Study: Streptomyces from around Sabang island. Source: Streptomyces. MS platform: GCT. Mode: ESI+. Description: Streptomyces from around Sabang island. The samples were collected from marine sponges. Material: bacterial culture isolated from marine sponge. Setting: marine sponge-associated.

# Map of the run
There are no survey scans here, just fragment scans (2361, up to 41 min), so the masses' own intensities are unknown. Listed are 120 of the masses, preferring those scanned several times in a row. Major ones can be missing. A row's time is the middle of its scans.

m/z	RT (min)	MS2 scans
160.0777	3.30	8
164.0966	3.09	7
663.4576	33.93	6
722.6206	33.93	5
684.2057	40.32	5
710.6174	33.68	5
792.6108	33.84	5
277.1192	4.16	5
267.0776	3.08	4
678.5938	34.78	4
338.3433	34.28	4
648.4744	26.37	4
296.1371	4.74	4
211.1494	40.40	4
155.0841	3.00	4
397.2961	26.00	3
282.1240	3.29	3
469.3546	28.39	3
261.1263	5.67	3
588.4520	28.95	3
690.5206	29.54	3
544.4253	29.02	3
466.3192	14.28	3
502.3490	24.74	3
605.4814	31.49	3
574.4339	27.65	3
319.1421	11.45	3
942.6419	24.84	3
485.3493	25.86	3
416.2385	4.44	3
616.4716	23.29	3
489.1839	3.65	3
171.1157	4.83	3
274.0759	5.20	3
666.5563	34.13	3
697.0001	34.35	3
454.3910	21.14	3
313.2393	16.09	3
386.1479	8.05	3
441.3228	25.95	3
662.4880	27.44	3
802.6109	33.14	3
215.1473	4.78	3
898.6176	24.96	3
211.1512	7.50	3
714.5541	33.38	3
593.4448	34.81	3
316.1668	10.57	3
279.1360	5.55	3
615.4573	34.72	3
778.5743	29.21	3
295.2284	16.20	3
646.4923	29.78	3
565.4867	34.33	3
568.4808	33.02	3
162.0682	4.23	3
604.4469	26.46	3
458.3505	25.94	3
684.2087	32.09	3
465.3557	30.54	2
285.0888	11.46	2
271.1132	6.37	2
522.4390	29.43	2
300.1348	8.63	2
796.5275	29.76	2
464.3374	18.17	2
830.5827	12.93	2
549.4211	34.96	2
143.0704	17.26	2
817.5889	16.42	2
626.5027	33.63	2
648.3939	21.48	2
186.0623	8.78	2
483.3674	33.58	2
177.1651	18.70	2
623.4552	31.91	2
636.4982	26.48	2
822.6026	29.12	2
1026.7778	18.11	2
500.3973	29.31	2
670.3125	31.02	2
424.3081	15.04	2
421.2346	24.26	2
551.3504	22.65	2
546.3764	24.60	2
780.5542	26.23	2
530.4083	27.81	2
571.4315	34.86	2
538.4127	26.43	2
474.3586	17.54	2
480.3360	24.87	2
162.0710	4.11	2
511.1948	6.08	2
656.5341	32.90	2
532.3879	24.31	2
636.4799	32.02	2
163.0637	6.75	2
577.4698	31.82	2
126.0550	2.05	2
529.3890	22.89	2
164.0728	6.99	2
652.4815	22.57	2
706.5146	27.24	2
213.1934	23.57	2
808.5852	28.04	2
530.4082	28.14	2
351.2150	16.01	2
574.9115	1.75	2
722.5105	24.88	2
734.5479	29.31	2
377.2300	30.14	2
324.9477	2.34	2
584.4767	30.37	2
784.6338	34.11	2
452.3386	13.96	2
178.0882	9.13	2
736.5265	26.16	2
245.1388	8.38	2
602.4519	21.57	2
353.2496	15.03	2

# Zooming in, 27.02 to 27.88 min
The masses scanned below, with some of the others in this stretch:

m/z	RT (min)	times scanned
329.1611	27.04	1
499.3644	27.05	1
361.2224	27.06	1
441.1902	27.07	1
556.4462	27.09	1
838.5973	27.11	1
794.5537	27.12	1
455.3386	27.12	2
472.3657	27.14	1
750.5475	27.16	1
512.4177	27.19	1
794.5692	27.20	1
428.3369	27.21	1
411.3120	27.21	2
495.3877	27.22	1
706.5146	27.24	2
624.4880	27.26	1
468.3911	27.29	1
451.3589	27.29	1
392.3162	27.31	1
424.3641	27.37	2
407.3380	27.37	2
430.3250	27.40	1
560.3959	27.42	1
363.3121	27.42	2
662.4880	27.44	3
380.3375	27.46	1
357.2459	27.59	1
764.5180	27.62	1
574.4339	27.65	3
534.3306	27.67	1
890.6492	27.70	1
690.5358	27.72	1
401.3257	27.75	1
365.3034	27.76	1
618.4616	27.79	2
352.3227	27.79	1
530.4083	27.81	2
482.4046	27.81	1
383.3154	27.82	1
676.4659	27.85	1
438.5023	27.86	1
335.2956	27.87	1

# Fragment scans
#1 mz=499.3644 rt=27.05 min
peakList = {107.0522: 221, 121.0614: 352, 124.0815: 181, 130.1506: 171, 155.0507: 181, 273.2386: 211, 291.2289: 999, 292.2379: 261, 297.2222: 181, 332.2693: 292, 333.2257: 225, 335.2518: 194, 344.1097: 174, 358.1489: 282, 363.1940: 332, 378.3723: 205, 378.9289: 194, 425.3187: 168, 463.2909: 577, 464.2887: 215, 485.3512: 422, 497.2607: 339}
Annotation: Tentative composition C28H51O7+. This ion alone may not settle the call. Much of the strong signal is not assigned to this ion.

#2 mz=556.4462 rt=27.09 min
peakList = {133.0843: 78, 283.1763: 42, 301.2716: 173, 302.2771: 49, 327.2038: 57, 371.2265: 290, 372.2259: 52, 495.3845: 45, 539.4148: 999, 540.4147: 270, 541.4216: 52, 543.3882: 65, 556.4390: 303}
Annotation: Ion formula C28H62NO9+; adduct and structure open.
Annotated peaks:
- 283.1763 C12H27O7+
- 327.2038 C14H31O8+
- 371.2265 C16H35O9+
- 372.2259 C15H34NO9+
- 539.4148 C28H59O9+
- 540.4147 C27H58NO9+
- 556.4390 C28H62NO9+ (precursor)

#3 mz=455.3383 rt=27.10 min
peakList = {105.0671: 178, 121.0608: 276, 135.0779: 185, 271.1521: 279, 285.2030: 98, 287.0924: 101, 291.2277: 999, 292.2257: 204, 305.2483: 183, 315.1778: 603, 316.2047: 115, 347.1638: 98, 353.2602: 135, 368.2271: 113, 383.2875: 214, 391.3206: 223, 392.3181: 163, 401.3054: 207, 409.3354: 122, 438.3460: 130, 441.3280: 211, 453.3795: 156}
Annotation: Tentative composition C26H47O6+. This ion alone may not settle the call. Much of the strong signal is not assigned to this ion.

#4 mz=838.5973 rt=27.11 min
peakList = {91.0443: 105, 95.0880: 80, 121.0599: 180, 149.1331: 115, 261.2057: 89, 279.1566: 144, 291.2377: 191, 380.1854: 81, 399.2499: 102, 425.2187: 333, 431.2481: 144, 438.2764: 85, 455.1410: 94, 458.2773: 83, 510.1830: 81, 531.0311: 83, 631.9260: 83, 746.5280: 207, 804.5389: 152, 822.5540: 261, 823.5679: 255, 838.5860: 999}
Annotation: By mass alone: 149.1331 C11H17+. Formula: undetermined. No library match.

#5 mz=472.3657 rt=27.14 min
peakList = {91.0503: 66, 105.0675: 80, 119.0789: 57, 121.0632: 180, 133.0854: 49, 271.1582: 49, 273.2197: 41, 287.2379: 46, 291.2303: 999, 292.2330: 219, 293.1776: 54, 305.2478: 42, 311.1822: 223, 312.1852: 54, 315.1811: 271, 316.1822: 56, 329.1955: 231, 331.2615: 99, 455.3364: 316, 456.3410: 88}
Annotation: Ion C26H50NO6+, likely [M+NH4]+ of C26H46O6; structure open. Much of the strong signal is not assigned to this ion.

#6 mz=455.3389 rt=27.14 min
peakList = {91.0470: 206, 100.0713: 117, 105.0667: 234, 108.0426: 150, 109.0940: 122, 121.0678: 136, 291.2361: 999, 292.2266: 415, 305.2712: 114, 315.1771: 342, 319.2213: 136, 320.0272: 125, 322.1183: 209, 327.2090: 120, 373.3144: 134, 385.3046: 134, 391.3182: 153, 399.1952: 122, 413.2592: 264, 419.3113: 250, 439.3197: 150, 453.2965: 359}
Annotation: Comes out with scan 5, and the two masses fit one molecule, C26H46O6, as [M+NH4]+ there and [M+H]+ here. So this ion is probably C26H47O6+.

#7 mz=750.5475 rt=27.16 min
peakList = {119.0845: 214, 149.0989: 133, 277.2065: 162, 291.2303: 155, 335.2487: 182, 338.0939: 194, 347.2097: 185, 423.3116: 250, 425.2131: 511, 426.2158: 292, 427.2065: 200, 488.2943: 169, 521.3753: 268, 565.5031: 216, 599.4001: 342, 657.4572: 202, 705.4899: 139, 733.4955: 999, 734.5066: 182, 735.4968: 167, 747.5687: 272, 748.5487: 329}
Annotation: Tentative composition C43H77NO7P+.

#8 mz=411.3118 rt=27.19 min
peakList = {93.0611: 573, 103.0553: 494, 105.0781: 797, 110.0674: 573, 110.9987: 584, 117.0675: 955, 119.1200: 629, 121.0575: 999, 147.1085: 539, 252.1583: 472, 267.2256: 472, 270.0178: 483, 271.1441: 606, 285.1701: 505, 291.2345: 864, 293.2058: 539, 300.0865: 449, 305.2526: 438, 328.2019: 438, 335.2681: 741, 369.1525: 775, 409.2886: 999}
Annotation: Tentative composition C24H43O5+. This ion alone may not settle the call.

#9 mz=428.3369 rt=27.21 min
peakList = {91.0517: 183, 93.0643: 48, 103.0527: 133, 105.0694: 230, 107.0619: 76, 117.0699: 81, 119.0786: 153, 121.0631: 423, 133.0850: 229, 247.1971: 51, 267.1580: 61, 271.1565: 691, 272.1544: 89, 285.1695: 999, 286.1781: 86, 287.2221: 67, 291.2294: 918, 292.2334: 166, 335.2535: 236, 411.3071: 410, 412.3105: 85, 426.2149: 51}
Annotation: Ion C24H46NO5+, likely [M+NH4]+ of C24H42O5; structure open.

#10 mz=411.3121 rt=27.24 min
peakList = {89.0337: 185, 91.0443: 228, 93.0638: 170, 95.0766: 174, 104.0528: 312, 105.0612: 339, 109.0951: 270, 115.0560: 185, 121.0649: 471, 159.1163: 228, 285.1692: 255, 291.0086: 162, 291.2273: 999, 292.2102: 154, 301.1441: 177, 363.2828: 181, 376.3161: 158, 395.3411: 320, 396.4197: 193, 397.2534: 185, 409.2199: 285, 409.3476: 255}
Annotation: Appears at about the same time as scan 9, and together they fit one molecule, C24H42O5, as [M+NH4]+ there and [M+H]+ here. That would make the ion C24H43O5+.

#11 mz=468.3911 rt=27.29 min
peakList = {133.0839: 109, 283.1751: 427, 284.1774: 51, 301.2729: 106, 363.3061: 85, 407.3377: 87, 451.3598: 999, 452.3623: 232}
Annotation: Tentative composition C24H54NO7+. The call may need more than this one scan.

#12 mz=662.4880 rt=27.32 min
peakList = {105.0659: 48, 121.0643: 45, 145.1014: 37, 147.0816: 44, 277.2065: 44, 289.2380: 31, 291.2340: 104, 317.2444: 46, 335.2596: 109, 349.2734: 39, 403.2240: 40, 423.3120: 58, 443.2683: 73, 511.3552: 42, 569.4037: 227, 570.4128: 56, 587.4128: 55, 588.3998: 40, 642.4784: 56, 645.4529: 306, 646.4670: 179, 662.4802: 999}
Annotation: Ion C35H68NO10+, likely [M+NH4]+ of C35H64O10; structure open.
Annotated peaks:
- 121.0643 C8H9O+
- 145.1014 C11H13+
- 147.0816 C10H11O+
- 289.2380 C16H33O4+
- 291.2340 C19H31O2+
- 335.2596 C21H35O3+
- 349.2734 C22H37O3+
- 403.2240 C19H33NO8+•
- 569.4037 C32H57O8+
- 570.4128 C32H58O8+•
- 587.4128 C32H59O9+
- 662.4802 C35H68NO10+ (precursor)

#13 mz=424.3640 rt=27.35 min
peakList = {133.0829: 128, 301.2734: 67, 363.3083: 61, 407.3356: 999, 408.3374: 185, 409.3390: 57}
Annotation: Tentatively Laureth-5, CCCCCCCCCCCCOCCOCCOCCOCCOCCO or a related isomer (C22H46O6, [M+NH4]+). Class: Organooxygen compounds.
Annotated peaks:
- 407.3356 C22H47O6+

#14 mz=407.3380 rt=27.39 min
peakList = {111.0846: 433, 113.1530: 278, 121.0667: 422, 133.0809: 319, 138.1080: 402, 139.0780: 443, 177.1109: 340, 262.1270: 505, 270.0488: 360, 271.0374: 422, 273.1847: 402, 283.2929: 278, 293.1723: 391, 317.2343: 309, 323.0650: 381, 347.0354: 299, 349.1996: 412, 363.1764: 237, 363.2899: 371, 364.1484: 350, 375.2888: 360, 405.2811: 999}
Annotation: Elutes with scan 13, and the two masses fit one molecule, C22H46O6, as [M+NH4]+ there and [M+H]+ here. The ion is then C22H47O6+.

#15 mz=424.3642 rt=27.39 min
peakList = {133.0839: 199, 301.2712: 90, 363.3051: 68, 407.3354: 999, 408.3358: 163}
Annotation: Tentatively Laureth-5, CCCCCCCCCCCCOCCOCCOCCOCCOCCO or a related isomer (C22H46O6, [M+NH4]+).
Annotated peaks:
- 407.3354 C22H47O6+

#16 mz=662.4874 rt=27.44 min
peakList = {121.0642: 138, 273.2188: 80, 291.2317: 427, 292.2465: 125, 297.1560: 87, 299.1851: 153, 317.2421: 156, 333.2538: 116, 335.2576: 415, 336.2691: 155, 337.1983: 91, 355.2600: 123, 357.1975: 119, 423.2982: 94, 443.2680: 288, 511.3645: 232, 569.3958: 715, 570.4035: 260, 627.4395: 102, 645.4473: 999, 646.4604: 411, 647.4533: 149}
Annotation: Tentative composition C35H68NO10+. A better scan would help confirm this.

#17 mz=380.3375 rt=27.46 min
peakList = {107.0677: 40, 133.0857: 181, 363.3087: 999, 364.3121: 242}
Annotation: Neutral losses: NH3 to 363.3087. Tentative formulas, best first: C24H46NS+, score 0.10. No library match.

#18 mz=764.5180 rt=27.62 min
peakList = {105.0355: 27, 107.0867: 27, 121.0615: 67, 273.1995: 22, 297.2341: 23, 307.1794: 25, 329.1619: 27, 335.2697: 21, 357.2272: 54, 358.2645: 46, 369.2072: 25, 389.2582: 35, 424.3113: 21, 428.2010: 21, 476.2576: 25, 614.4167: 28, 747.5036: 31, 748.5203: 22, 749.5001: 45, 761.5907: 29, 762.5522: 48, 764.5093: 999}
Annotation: By mass alone: 107.0867 C8H11+. Formula: undetermined. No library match.

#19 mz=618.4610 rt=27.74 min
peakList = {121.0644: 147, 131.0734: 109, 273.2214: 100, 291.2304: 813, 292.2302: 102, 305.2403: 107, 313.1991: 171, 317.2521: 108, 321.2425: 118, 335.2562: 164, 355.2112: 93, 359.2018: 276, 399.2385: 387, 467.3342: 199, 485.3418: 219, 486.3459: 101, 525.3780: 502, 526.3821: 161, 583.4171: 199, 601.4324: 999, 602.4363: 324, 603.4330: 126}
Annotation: Ion C33H64NO9+, likely [M+NH4]+ of C33H60O9; structure open.

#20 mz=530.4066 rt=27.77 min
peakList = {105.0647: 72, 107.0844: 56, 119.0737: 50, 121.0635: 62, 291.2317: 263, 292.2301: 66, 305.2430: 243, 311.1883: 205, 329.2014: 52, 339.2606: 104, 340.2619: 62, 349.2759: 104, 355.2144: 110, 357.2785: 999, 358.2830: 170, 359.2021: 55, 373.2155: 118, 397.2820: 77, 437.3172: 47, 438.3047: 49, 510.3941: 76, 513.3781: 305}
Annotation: Tentative composition C29H56NO7+. A better scan would help confirm this. Much of the strong signal is not assigned to this ion.

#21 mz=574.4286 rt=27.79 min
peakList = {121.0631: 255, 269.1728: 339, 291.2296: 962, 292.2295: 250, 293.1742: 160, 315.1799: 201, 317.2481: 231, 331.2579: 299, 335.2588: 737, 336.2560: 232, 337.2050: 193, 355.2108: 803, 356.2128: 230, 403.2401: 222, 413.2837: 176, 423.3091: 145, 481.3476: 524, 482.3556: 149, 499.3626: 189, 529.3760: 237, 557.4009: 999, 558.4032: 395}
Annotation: Neutral losses: NH3 to 557.4009. Formula: undetermined. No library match.

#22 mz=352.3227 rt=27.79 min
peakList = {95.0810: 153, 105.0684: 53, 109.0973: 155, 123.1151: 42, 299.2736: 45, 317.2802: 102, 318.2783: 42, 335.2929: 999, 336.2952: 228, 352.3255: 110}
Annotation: Tentative composition C22H42NO2+. The call may need more than this one scan.
Annotated peaks:
- 299.2736 C22H35+
- 318.2783 C21H36NO+
- 335.2929 C22H39O2+
- 352.3255 C22H42NO2+ (precursor)

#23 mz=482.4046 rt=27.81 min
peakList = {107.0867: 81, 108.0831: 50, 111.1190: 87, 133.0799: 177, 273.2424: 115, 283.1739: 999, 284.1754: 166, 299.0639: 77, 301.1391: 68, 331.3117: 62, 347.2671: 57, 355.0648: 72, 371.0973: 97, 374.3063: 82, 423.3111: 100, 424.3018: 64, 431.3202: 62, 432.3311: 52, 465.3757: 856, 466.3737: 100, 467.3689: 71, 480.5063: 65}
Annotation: Neutral losses: NH3 to 465.3757. By mass alone: 107.0867 C8H11+. Formula: undetermined. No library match.

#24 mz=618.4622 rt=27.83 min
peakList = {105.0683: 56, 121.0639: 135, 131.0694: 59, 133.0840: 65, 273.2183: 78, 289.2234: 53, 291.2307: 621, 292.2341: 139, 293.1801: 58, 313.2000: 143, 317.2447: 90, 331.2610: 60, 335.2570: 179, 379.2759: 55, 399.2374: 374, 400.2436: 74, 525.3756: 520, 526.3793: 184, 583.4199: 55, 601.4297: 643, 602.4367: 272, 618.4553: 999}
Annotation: Ion C33H64NO9+, likely [M+NH4]+ of C33H60O9; structure open.
Annotated peaks:
- 291.2307 C19H31O2+
- 313.2000 C17H29O5+
- 335.2570 C21H35O3+
- 583.4199 C33H59O8+
- 601.4297 C33H61O9+
- 618.4553 C33H64NO9+ (precursor)

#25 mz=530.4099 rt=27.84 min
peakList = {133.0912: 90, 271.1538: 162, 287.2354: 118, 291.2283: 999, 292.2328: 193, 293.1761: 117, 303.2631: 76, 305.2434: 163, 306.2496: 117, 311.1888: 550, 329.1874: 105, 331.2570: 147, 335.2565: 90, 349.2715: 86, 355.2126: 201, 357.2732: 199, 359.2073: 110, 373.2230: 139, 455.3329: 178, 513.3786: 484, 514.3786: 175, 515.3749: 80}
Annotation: Tentative composition C29H56NO7+.

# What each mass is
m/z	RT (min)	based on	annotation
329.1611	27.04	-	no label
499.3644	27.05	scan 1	tentatively C28H51O7+ (the spectrum may be mixed)
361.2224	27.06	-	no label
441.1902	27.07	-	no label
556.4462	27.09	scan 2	C28H62NO9+
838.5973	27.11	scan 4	no label
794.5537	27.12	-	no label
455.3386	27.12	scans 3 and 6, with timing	probably [M+H]+ of the molecule that gives 472.3657 (C26H46O6), in a PEG-type series, so probably a contaminant
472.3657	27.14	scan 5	probably C26H46O6 [M+NH4]+ (the spectrum may be mixed), in a PEG-type series, so probably a contaminant
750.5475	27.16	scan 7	tentatively C43H77NO7P+
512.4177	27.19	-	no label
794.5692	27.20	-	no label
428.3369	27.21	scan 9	probably C24H42O5 [M+NH4]+, in a PEG-type series, so probably a contaminant
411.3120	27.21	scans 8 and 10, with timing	probably [M+H]+ of the molecule that gives 428.3369 (C24H42O5), in a PEG-type series, so probably a contaminant
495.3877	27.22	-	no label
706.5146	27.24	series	probably a PEG-type polymer or detergent, in a series 44.026 Da apart in neutral mass
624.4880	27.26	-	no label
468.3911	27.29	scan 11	tentatively C24H54NO7+
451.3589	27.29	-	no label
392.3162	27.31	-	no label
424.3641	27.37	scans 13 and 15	tentatively Laureth-5 or an isomer, C22H46O6 [M+NH4]+, usually a lab contaminant
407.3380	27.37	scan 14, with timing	probably [M+H]+ of the molecule that gives 424.3641 (tentatively Laureth-5 or an isomer), usually a lab contaminant
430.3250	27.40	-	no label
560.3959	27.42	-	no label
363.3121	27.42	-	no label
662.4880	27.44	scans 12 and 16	probably C35H64O10 [M+NH4]+, in a PEG-type series, so probably a contaminant
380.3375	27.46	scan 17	no label
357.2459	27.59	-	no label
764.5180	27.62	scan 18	no label
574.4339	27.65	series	probably a PEG-type polymer or detergent, in a series 44.026 Da apart in neutral mass
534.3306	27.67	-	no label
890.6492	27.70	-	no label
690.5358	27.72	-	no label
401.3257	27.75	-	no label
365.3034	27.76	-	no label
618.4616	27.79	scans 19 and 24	probably C33H60O9 [M+NH4]+, in a PEG-type series, so probably a contaminant
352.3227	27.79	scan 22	tentatively C22H42NO2+
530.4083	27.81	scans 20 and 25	tentatively C29H56NO7+ (the spectrum may be mixed), in a PEG-type series, so probably a contaminant
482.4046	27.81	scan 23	no label
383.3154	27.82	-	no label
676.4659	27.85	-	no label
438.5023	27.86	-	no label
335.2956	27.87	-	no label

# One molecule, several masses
- At 27.14 min, 2 masses probably come from one molecule, C26H46O6, in a PEG-type series, so probably a contaminant: 472.3657 [M+NH4]+ and 455.3386 [M+H]+.
- At 27.21 min, 2 masses probably come from one molecule, C24H42O5, in a PEG-type series, so probably a contaminant: 428.3369 [M+NH4]+ and 411.3120 [M+H]+.
- At 27.37 min, 2 masses probably come from one molecule, tentatively Laureth-5 or an isomer (C22H46O6), usually a lab contaminant: 424.3641 [M+NH4]+ and 407.3380 [M+H]+.